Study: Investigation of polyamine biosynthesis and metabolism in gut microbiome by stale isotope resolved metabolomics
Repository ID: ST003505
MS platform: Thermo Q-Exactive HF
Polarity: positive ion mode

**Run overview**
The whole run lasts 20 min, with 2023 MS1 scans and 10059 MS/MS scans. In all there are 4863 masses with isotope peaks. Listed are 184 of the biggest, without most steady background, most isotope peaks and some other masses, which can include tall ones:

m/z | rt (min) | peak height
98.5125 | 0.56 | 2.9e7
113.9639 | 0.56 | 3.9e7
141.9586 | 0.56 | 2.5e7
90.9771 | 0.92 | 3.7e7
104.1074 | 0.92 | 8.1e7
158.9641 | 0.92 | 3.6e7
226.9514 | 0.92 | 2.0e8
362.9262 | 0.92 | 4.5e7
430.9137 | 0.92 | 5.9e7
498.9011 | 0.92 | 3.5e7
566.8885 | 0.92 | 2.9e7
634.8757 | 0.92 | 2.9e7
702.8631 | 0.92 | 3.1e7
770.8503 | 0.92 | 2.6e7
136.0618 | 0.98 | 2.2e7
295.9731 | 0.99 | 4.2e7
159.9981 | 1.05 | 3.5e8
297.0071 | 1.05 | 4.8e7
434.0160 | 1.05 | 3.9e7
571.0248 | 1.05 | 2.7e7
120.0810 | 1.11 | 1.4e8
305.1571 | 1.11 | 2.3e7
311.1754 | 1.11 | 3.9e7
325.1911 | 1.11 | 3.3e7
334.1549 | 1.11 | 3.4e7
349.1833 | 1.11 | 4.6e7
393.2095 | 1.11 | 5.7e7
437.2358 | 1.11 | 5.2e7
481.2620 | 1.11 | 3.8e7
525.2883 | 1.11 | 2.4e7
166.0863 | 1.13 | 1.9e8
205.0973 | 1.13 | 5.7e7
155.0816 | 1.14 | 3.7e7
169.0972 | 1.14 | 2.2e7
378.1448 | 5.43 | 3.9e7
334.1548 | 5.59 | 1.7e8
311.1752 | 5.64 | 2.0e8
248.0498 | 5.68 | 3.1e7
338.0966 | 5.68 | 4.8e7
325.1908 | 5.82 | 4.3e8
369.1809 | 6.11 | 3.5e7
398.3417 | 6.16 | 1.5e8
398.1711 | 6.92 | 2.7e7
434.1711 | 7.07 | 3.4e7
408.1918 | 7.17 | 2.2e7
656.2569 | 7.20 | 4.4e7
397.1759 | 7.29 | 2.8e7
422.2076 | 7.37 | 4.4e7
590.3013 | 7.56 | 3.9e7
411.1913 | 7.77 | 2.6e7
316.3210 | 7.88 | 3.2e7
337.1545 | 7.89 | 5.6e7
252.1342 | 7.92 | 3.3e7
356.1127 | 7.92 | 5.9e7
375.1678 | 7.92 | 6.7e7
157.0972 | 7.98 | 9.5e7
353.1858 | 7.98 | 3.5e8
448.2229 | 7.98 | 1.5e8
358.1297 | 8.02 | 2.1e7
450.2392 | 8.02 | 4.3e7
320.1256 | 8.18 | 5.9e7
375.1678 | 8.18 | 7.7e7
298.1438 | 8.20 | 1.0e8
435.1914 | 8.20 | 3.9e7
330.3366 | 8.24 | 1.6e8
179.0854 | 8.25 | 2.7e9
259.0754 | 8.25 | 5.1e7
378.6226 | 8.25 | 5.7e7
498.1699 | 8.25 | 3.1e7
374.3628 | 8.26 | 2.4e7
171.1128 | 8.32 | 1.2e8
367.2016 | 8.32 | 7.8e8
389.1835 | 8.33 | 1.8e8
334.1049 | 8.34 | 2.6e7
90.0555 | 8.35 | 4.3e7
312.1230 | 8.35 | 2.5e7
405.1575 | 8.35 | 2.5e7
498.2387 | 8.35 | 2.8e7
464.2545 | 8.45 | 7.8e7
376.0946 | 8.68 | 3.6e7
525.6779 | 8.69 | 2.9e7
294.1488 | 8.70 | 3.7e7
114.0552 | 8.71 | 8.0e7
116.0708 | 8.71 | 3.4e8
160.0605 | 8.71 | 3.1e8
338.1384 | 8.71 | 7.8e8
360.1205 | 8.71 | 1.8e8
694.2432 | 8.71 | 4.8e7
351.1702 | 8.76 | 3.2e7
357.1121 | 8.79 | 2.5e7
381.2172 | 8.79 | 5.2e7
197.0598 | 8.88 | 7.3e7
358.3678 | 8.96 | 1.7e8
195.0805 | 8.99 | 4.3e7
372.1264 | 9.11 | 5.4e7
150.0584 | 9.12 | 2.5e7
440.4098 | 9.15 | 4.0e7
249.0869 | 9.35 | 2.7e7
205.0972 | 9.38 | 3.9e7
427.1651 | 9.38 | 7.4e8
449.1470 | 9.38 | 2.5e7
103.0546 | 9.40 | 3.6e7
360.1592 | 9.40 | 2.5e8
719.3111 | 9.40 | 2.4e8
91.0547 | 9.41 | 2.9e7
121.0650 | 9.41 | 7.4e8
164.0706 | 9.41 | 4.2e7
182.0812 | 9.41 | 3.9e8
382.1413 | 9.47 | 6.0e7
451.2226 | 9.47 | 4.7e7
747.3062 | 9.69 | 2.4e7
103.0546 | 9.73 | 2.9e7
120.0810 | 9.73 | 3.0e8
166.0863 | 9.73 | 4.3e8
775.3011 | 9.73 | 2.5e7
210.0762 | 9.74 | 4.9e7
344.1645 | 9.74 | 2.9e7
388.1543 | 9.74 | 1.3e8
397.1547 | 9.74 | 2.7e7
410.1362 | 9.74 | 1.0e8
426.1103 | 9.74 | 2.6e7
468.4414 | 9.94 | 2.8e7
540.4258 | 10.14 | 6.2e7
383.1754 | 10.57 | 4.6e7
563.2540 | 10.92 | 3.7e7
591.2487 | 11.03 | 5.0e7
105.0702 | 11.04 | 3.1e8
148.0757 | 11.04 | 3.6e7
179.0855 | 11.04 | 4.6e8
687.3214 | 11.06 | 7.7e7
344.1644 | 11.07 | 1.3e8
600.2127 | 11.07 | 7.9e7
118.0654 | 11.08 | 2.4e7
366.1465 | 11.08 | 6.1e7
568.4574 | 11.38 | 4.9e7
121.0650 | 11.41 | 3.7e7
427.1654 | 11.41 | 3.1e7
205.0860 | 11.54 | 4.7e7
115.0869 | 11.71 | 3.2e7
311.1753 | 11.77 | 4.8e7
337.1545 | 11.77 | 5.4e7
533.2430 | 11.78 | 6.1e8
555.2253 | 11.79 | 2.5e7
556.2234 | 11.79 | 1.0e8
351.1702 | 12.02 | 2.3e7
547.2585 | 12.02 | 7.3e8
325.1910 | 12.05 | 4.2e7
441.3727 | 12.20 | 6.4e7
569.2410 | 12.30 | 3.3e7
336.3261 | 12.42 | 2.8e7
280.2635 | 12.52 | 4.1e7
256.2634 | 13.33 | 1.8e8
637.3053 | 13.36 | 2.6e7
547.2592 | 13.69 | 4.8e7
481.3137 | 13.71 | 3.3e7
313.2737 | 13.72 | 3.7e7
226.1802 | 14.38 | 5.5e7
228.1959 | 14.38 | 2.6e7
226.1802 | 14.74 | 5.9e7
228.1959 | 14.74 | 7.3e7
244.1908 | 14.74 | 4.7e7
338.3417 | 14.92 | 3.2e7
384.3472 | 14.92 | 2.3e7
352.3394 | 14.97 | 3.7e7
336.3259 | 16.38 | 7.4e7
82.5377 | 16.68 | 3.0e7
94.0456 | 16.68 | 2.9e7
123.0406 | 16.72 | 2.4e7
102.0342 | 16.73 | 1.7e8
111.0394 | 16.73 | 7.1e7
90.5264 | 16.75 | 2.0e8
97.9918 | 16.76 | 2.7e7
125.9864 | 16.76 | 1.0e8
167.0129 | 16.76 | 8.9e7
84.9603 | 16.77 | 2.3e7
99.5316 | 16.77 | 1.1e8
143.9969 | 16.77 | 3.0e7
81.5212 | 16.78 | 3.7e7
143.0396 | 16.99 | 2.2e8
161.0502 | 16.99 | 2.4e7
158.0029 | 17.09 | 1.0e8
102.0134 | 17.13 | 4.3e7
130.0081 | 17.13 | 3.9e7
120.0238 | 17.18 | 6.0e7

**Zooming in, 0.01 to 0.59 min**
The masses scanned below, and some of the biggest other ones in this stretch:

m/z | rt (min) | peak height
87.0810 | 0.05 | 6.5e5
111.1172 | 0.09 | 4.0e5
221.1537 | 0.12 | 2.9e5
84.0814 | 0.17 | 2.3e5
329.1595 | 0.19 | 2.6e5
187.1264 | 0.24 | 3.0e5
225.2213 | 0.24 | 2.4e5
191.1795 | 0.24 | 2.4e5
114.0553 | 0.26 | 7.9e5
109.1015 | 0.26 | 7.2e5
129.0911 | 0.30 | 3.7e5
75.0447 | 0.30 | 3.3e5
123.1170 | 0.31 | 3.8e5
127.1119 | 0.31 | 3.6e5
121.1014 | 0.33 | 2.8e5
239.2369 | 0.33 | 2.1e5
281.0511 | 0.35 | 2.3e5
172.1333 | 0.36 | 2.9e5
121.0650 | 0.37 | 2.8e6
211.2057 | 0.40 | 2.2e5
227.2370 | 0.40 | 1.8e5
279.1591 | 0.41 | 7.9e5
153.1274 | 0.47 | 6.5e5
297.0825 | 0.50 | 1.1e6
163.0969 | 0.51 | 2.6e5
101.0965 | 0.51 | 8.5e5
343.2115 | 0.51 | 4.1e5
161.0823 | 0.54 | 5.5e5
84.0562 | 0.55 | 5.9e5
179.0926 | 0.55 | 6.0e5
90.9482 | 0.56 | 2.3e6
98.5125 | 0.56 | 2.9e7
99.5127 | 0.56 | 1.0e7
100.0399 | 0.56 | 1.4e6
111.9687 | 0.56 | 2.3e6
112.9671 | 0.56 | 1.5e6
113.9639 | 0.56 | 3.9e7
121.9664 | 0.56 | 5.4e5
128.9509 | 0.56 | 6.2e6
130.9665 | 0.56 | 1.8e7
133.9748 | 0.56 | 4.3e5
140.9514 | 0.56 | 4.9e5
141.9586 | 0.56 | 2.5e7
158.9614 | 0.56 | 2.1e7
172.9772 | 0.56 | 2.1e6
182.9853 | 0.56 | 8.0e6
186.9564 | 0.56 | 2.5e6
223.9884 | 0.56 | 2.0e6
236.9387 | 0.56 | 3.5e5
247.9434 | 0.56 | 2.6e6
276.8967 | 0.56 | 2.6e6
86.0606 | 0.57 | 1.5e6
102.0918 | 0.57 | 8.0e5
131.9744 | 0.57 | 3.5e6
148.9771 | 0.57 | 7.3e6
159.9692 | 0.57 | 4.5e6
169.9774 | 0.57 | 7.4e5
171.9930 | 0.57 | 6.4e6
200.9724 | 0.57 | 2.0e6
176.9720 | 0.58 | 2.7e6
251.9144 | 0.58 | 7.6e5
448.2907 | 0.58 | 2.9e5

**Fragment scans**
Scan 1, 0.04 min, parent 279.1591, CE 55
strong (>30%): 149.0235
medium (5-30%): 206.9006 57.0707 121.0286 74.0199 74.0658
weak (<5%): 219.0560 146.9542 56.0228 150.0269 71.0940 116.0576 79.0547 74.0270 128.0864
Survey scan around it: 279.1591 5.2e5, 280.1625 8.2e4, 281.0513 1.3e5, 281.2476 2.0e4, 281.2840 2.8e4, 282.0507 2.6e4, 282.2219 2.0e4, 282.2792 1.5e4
Likely formula C16H22O4 ([M+H]+, ion C16H23O4+). Confidence 0.86. Class: Benzene and substituted derivatives.
Structure candidates for C16H22O4 [M+H]+, most likely first: Dibutyl phthalate, CCCCOC(=O)c1ccccc1C(=O)OCCCC 0.39 | Diisobutyl phthalate, CC(C)COC(=O)c1ccccc1C(=O)OCC(C)C 0.11 | Octyl hydrogen phthalate, CCCCCCCCOC(=O)c1ccccc1C(=O)O 0.05 | Butyl isobutyl phthalate, CCCCOC(=O)c1ccccc1C(=O)OCC(C)C 0.05 | 2-Methyl butyl propyl phthalate, CCCOC(=O)c1ccccc1C(=O)OCC(C)CC 0.04 | something else 0.36
Assigned peaks: m/z 149.0235 C8H5O3+ | m/z 121.0286 C7H5O2+ | m/z 79.0547 C6H7+ | m/z 57.0707 C4H9+

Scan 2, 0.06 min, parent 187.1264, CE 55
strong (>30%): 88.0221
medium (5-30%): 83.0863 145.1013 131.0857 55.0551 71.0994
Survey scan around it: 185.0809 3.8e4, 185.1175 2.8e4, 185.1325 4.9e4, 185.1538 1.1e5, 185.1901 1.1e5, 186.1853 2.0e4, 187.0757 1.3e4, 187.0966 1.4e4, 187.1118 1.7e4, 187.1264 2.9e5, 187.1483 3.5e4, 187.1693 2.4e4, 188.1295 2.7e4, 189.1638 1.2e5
[M+H]+ of C9H18N2S, probably 3-cyclohexyl-1,1-dimethylthiourea, CN(C)C(=S)NC1CCCCC1. Confidence 0.76.
Structure candidates for C9H18N2S [M+H]+, most likely first: 3-cyclohexyl-1,1-dimethylthiourea, CN(C)C(=S)NC1CCCCC1 0.76 | something else 0.24
Assigned peaks: m/z 88.0221 C3H6NS+ (loss of C6H13N) | m/z 83.0863 C6H11+ (piece *C1CCCCC1) | m/z 55.0551 C4H7+

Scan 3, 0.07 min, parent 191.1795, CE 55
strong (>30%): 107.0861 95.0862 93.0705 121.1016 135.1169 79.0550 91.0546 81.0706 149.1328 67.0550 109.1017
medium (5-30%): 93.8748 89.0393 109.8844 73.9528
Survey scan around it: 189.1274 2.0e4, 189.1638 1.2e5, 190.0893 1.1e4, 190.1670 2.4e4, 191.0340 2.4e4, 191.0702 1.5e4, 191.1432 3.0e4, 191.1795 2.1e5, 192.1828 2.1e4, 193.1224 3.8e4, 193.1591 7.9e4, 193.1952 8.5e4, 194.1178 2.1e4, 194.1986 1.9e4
Ion formula C14H23+; adduct and structure open. Confidence 1.00.
Assigned peaks: m/z 149.1328 C11H17+ (loss of C3H6) | m/z 135.1169 C10H15+ (loss of C4H8) | m/z 121.1016 C9H13+ (loss of C5H10) | m/z 109.1017 C8H13+ (loss of C6H10) | m/z 107.0861 C8H11+ (loss of C6H12) | m/z 95.0862 C7H11+ (loss of C7H12) | m/z 93.0705 C7H9+ (loss of C7H14) | m/z 91.0546 C7H7+ | m/z 81.0706 C6H9+ | m/z 79.0550 C6H7+ | m/z 67.0550 C5H7+

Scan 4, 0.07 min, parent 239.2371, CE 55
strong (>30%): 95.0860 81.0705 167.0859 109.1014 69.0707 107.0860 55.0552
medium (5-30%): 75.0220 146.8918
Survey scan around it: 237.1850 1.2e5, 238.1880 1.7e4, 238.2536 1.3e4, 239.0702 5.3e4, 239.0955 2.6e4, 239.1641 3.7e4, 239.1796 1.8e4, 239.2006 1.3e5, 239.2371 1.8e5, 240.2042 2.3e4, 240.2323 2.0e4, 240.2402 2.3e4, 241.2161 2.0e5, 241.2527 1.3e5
Ion formula C16H31O+; adduct and structure open. Confidence 0.98.
Structure candidates for C16H30O [M+H]+, most likely first: C=CCCCCCCCCCCCCC(C)=O (in silico) 0.17 | 15-Hexadecenal, C=CCCCCCCCCCCCCCC=O 0.06 | something else 0.77
Assigned peaks: m/z 109.1014 C8H13+ | m/z 107.0860 C8H11+ | m/z 95.0860 C7H11+ | m/z 81.0705 C6H9+ | m/z 69.0707 C5H9+ | m/z 55.0552 C4H7+

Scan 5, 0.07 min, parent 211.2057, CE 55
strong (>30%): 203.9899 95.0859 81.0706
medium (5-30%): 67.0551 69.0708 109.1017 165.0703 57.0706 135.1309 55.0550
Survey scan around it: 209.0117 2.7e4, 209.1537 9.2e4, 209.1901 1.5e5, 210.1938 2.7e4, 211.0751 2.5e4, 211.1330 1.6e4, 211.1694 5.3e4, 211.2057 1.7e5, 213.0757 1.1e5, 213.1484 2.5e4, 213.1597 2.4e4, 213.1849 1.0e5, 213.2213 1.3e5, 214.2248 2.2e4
Best ion formula, uncertain: C14H27O+. Confidence 0.85.
Structure candidates for C14H26O [M+H]+, most likely first: 7E-Tetradecen-2-one, CCCCCCC=CCCCCC(C)=O 0.20 | Sandalore, CC1=CCC(CCC(C)C(C)O)C1(C)C 0.05 | 2,6,10-trimethylundeca-5,9-dien-1-ol, CC(C)=CCCC(C)=CCCC(C)CO 0.04 | something else 0.71
Assigned peaks: m/z 109.1017 C8H13+ | m/z 95.0859 C7H11+ | m/z 81.0706 C6H9+ | m/z 69.0708 C5H9+ | m/z 67.0551 C5H7+ | m/z 57.0706 C4H9+ | m/z 55.0550 C4H7+

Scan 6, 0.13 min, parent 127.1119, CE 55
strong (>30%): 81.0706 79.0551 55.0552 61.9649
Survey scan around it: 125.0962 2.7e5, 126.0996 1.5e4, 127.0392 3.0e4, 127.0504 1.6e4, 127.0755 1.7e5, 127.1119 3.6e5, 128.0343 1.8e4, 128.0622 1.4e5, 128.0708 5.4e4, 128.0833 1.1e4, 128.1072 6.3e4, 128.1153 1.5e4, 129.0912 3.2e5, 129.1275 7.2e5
Ion formula C8H15O+; adduct and structure open. Confidence 0.98.
Assigned peaks: m/z 81.0706 C6H9+ (loss of C2H6O) | m/z 79.0551 C6H7+ | m/z 55.0552 C4H7+ (loss of C4H8O)

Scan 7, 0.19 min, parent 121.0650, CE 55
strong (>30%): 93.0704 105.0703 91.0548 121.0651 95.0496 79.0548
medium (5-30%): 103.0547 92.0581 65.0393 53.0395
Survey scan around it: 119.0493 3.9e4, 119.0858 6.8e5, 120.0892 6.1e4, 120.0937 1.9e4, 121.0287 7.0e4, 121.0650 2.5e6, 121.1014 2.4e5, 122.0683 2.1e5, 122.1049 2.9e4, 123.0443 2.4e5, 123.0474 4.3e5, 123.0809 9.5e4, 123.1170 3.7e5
Ion formula C8H9O+; adduct and structure open. Confidence 1.00.
Assigned peaks: m/z 121.0651 precursor | m/z 103.0547 C8H7+ (loss of H2O) | m/z 95.0496 C6H7O+ (loss of C2H2) | m/z 93.0704 C7H9+ (loss of CO) | m/z 91.0548 C7H7+ (loss of CH2O) | m/z 79.0548 C6H7+ (loss of C2H2O) | m/z 65.0393 C5H5+ (loss of C3H4O) | m/z 53.0395 C4H5+ (loss of C4H4O)

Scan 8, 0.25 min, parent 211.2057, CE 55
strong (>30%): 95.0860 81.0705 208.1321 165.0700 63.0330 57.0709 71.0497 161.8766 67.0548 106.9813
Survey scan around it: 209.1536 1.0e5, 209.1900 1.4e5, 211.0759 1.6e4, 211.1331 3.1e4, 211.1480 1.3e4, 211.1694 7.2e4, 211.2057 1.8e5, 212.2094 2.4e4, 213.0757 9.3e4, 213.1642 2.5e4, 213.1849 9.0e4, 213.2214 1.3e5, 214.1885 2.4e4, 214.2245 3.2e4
Ion formula C14H27O+; adduct and structure open. Confidence 0.91.
Assigned peaks: m/z 95.0860 C7H11+ | m/z 81.0705 C6H9+ | m/z 71.0497 C4H7O+ | m/z 67.0548 C5H7+ | m/z 57.0709 C4H9+

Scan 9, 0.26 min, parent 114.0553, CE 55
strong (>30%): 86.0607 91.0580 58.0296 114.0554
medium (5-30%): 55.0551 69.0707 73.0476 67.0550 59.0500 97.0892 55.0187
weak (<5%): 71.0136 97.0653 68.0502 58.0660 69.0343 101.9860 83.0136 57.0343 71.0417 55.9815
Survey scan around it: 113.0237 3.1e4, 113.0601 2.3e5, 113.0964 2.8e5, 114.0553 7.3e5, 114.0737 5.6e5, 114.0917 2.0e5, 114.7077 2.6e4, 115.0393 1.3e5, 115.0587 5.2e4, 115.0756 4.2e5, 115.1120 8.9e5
Ion formula C5H8NO2+; adduct and structure open. Confidence 0.98.
Structure candidates, most likely first: 4-(methylamino)-4-oxobutanoic acid, CNC(=O)CCC(=O)O as [M+H-H2O]+ 0.18 | N-Methylsuccinimide, CN1C(=O)CCC1=O as [M+H]+ 0.06 | something else 0.76
Assigned peaks: m/z 114.0554 precursor | m/z 86.0607 C4H8NO+ (loss of CO) | m/z 71.0136 C3H3O2+ (loss of C2H5N) | m/z 68.0502 C4H6N+ (loss of CH2O2) | m/z 59.0500 C3H7O+ (loss of C2HNO) | m/z 58.0660 C3H8N+ (loss of C2O2) | m/z 58.0296 C2H4NO+ (loss of C3H4O) | m/z 55.0551 C4H7+ (loss of CHNO2) | m/z 55.0187 C3H3O+ (loss of C2H5NO)

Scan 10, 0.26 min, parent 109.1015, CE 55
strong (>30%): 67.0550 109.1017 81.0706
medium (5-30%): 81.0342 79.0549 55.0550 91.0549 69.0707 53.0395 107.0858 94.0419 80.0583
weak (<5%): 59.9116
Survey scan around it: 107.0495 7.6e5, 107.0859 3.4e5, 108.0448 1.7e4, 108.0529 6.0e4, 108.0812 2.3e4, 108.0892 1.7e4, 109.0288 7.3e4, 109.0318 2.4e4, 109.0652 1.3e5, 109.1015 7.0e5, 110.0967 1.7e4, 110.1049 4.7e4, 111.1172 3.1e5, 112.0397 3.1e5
Ion formula C8H13+; adduct and structure open. Confidence 1.00.
Assigned peaks: m/z 109.1017 precursor | m/z 81.0706 C6H9+ (loss of C2H4) | m/z 79.0549 C6H7+ (loss of C2H6) | m/z 69.0707 C5H9+ (loss of C3H4) | m/z 67.0550 C5H7+ (loss of C3H6) | m/z 55.0550 C4H7+ (loss of C4H6) | m/z 53.0395 C4H5+ (loss of C4H8)

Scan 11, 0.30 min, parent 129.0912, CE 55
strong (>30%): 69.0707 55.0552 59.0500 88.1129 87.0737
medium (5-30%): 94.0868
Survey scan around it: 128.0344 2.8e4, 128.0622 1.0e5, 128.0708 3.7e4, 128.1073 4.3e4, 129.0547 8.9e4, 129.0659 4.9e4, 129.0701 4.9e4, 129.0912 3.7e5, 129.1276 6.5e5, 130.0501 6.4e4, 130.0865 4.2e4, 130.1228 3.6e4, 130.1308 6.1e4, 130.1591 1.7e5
Likely formula C7H12O2 ([M+H]+, ion C7H13O2+). Confidence 0.97.
Structure candidates for C7H12O2 [M+H]+, most likely first: Cyclohexanecarboxylic acid, O=C(O)C1CCCCC1 0.06 | 5-propyloxolan-2-one, CCCC1CCC(=O)O1 0.04 | something else 0.90
Assigned peaks: m/z 69.0707 C5H9+ (loss of C2H4O2) | m/z 59.0500 C3H7O+ (loss of C4H6O) | m/z 55.0552 C4H7+ (loss of C3H6O2)

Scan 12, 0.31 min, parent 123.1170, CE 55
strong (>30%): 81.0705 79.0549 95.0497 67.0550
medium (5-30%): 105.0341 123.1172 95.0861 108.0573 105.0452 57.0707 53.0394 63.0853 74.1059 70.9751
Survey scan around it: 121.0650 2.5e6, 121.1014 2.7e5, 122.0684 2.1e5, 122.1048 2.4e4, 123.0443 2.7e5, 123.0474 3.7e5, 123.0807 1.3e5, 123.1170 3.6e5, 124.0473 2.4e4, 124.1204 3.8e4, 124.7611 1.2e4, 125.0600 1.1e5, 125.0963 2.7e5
Ion formula C9H15+; adduct and structure open. Confidence 0.98.
Assigned peaks: m/z 123.1172 precursor | m/z 95.0861 C7H11+ (loss of C2H4) | m/z 81.0705 C6H9+ (loss of C3H6) | m/z 79.0549 C6H7+ (loss of C3H8) | m/z 67.0550 C5H7+ (loss of C4H8) | m/z 57.0707 C4H9+ (loss of C5H6) | m/z 53.0394 C4H5+ (loss of C5H10)

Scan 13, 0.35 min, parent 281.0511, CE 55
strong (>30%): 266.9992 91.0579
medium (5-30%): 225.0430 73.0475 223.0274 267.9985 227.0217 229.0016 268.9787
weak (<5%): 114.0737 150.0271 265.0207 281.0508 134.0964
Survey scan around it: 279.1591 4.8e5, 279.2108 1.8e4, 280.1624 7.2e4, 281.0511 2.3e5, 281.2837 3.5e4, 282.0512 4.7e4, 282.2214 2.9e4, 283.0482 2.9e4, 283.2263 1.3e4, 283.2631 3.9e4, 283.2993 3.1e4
Reads as siloxane background ion. Confidence 0.95.

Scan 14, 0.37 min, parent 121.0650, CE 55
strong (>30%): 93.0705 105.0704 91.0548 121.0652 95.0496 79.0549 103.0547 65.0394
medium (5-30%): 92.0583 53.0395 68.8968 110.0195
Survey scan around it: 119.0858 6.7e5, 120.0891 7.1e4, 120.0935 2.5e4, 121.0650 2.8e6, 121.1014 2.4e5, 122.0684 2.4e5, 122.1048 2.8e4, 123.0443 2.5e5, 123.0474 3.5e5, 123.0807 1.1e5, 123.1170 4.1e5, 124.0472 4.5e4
Ion formula C8H9O+; adduct and structure open. Confidence 1.00.
Assigned peaks: m/z 121.0652 precursor | m/z 103.0547 C8H7+ (loss of H2O) | m/z 95.0496 C6H7O+ (loss of C2H2) | m/z 93.0705 C7H9+ (loss of CO) | m/z 91.0548 C7H7+ (loss of CH2O) | m/z 79.0549 C6H7+ (loss of C2H2O) | m/z 65.0394 C5H5+ (loss of C3H4O) | m/z 53.0395 C4H5+ (loss of C4H4O)

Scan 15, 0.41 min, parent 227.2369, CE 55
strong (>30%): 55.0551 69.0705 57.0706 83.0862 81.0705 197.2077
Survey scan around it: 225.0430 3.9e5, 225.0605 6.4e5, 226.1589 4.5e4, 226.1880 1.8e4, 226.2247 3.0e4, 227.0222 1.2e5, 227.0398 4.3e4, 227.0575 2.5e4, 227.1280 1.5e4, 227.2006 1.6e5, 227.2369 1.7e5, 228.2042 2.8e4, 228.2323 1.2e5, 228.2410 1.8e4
Ion formula C15H31O+; adduct and structure open. Confidence 1.00.
Assigned peaks: m/z 83.0862 C6H11+ | m/z 81.0705 C6H9+ | m/z 69.0705 C5H9+ | m/z 57.0706 C4H9+ | m/z 55.0551 C4H7+

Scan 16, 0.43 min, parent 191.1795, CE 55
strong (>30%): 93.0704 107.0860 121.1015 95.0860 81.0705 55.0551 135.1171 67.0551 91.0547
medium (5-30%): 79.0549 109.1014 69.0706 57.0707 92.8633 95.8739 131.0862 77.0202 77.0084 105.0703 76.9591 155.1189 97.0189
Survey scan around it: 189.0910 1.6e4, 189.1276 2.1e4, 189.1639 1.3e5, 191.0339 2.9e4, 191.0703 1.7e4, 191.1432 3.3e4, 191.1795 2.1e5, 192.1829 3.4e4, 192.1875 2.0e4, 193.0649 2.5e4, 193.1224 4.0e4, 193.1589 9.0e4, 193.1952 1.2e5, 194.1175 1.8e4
Ion formula C14H23+; adduct and structure open. Confidence 1.00.
Assigned peaks: m/z 135.1171 C10H15+ (loss of C4H8) | m/z 121.1015 C9H13+ (loss of C5H10) | m/z 109.1014 C8H13+ (loss of C6H10) | m/z 107.0860 C8H11+ (loss of C6H12) | m/z 105.0703 C8H9+ (loss of C6H14) | m/z 95.0860 C7H11+ (loss of C7H12) | m/z 93.0704 C7H9+ (loss of C7H14) | m/z 91.0547 C7H7+ | m/z 81.0705 C6H9+ | m/z 79.0549 C6H7+ | m/z 69.0706 C5H9+ | m/z 67.0551 C5H7+ | m/z 57.0707 C4H9+ | m/z 55.0551 C4H7+

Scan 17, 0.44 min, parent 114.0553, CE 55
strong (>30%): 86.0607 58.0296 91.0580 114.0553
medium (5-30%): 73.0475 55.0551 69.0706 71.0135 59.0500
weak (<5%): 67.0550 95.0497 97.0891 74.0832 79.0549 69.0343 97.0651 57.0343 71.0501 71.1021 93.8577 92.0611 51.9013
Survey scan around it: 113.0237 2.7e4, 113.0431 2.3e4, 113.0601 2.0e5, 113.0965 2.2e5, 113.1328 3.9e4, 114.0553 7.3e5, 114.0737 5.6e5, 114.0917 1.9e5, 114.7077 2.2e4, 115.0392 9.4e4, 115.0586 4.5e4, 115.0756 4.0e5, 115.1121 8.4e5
Ion formula C5H8NO2+; adduct and structure open. Confidence 0.98.
Structure candidates, most likely first: 4-(methylamino)-4-oxobutanoic acid, CNC(=O)CCC(=O)O as [M+H-H2O]+ 0.18 | N-Methylsuccinimide, CN1C(=O)CCC1=O as [M+H]+ 0.06 | something else 0.76
Assigned peaks: m/z 114.0553 precursor | m/z 86.0607 C4H8NO+ (loss of CO) | m/z 71.0135 C3H3O2+ (loss of C2H5N) | m/z 59.0500 C3H7O+ (loss of C2HNO) | m/z 58.0296 C2H4NO+ (loss of C3H4O) | m/z 55.0551 C4H7+ (loss of CHNO2)

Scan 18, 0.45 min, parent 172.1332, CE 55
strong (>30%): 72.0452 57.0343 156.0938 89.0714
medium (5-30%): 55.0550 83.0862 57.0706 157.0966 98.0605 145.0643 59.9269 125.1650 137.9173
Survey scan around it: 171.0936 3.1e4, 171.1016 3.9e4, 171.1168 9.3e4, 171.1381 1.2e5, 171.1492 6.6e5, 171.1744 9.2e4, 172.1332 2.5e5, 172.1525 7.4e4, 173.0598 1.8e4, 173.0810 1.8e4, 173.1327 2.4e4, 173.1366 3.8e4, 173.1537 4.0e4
Ion formula C9H18NO2+; adduct and structure open. Confidence 0.97.
Assigned peaks: m/z 98.0605 C5H8NO+ (loss of C4H10O) | m/z 83.0862 C6H11+ (loss of C3H7NO2) | m/z 72.0452 C3H6NO+ | m/z 57.0706 C4H9+ | m/z 57.0343 C3H5O+ | m/z 55.0550 C4H7+

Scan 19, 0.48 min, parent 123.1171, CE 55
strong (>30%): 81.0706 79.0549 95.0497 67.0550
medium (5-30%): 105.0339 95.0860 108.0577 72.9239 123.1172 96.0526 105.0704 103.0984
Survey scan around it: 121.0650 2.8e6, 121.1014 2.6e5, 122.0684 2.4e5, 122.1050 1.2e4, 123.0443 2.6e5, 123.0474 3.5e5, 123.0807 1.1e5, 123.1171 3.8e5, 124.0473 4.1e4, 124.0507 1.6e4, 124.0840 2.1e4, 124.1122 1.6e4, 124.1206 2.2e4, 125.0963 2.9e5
Ion formula C9H15+; adduct and structure open. Confidence 1.00.
Assigned peaks: m/z 123.1172 precursor | m/z 95.0860 C7H11+ (loss of C2H4) | m/z 81.0706 C6H9+ (loss of C3H6) | m/z 79.0549 C6H7+ (loss of C3H8) | m/z 67.0550 C5H7+ (loss of C4H8)

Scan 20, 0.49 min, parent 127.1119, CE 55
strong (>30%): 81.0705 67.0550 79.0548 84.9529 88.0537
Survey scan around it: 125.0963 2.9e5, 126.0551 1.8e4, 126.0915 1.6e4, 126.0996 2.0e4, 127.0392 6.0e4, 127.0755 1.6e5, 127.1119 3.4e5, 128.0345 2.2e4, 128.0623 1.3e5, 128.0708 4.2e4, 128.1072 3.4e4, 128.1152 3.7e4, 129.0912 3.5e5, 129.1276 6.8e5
Ion formula C8H15O+; adduct and structure open. Confidence 0.98.
Assigned peaks: m/z 81.0705 C6H9+ (loss of C2H6O) | m/z 79.0548 C6H7+ | m/z 67.0550 C5H7+ (loss of C3H8O)

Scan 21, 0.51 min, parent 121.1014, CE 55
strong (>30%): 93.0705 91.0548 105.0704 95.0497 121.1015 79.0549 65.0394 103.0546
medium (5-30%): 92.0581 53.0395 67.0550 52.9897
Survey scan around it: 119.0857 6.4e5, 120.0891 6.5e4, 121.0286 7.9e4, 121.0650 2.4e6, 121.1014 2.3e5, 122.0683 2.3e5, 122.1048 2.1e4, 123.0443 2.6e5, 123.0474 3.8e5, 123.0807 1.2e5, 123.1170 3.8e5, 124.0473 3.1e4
Ion formula C9H13+; adduct and structure open. Confidence 1.00.
Assigned peaks: m/z 121.1015 precursor | m/z 105.0704 C8H9+ (loss of CH4) | m/z 93.0705 C7H9+ (loss of C2H4) | m/z 91.0548 C7H7+ (loss of C2H6) | m/z 79.0549 C6H7+ (loss of C3H6) | m/z 67.0550 C5H7+ (loss of C4H6) | m/z 65.0394 C5H5+ (loss of C4H8) | m/z 53.0395 C4H5+ (loss of C5H8)

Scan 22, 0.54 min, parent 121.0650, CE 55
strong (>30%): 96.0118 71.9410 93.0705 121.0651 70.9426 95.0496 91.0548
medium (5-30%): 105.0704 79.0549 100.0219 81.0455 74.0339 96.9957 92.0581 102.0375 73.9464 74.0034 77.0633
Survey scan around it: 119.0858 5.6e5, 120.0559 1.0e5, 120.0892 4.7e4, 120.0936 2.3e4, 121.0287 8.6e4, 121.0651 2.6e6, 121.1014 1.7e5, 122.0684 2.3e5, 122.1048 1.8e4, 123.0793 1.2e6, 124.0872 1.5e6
Ion formula C8H9O+; adduct and structure open. This scan alone may not settle the call.

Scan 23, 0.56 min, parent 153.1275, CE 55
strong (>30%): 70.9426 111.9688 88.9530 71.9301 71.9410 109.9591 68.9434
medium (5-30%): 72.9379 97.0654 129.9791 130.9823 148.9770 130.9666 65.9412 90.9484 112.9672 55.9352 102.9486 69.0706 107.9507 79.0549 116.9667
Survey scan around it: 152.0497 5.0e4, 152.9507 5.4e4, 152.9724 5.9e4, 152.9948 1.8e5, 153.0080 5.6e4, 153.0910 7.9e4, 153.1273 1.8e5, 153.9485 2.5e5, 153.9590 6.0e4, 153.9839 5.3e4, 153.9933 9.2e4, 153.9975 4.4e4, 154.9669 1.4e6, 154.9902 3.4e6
Best ion formula, uncertain: C10H17O+. Much of the strong signal is not assigned to this ion. The spectrum may be mixed.

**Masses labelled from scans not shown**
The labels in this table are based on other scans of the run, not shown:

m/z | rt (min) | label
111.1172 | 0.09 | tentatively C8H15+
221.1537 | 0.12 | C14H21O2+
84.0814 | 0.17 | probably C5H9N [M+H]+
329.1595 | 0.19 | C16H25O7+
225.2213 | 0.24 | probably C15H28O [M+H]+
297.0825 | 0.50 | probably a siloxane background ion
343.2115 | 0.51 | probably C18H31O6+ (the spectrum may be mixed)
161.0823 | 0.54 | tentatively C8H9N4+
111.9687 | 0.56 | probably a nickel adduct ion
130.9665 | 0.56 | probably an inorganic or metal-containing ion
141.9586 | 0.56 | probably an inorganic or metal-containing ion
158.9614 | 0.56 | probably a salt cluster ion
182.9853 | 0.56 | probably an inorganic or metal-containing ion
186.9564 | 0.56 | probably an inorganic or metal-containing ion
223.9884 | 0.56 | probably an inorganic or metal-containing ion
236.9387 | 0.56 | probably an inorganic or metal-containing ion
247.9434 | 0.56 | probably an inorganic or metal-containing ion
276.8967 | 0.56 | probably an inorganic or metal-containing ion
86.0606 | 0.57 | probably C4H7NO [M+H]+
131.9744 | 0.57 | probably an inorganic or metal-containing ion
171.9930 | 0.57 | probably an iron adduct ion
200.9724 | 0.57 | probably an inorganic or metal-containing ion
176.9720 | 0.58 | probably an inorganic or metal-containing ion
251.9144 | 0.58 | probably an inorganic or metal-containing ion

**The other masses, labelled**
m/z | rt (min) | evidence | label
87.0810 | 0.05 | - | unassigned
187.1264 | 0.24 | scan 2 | likely 3-cyclohexyl-1,1-dimethylthiourea, C9H18N2S [M+H]+
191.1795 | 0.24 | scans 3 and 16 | C14H23+
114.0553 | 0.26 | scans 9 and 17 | C5H8NO2+
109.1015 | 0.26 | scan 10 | C8H13+
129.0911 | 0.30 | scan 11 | probably C7H12O2 [M+H]+
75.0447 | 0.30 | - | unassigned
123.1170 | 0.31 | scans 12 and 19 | C9H15+
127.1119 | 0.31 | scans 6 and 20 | C8H15O+
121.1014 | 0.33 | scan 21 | C9H13+
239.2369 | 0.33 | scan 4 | C16H31O+
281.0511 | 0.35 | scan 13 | probably a siloxane background ion
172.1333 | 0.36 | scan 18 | C9H18NO2+
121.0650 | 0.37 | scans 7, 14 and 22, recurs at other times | C8H9O+ (perhaps background, or a peak's tail)
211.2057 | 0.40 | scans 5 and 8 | tentatively C14H27O+
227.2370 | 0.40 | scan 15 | C15H31O+
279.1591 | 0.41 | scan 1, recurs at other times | probably C16H22O4 [M+H]+ (perhaps background, or a peak's tail)
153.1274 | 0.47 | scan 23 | tentatively C10H17O+ (the spectrum may be mixed)
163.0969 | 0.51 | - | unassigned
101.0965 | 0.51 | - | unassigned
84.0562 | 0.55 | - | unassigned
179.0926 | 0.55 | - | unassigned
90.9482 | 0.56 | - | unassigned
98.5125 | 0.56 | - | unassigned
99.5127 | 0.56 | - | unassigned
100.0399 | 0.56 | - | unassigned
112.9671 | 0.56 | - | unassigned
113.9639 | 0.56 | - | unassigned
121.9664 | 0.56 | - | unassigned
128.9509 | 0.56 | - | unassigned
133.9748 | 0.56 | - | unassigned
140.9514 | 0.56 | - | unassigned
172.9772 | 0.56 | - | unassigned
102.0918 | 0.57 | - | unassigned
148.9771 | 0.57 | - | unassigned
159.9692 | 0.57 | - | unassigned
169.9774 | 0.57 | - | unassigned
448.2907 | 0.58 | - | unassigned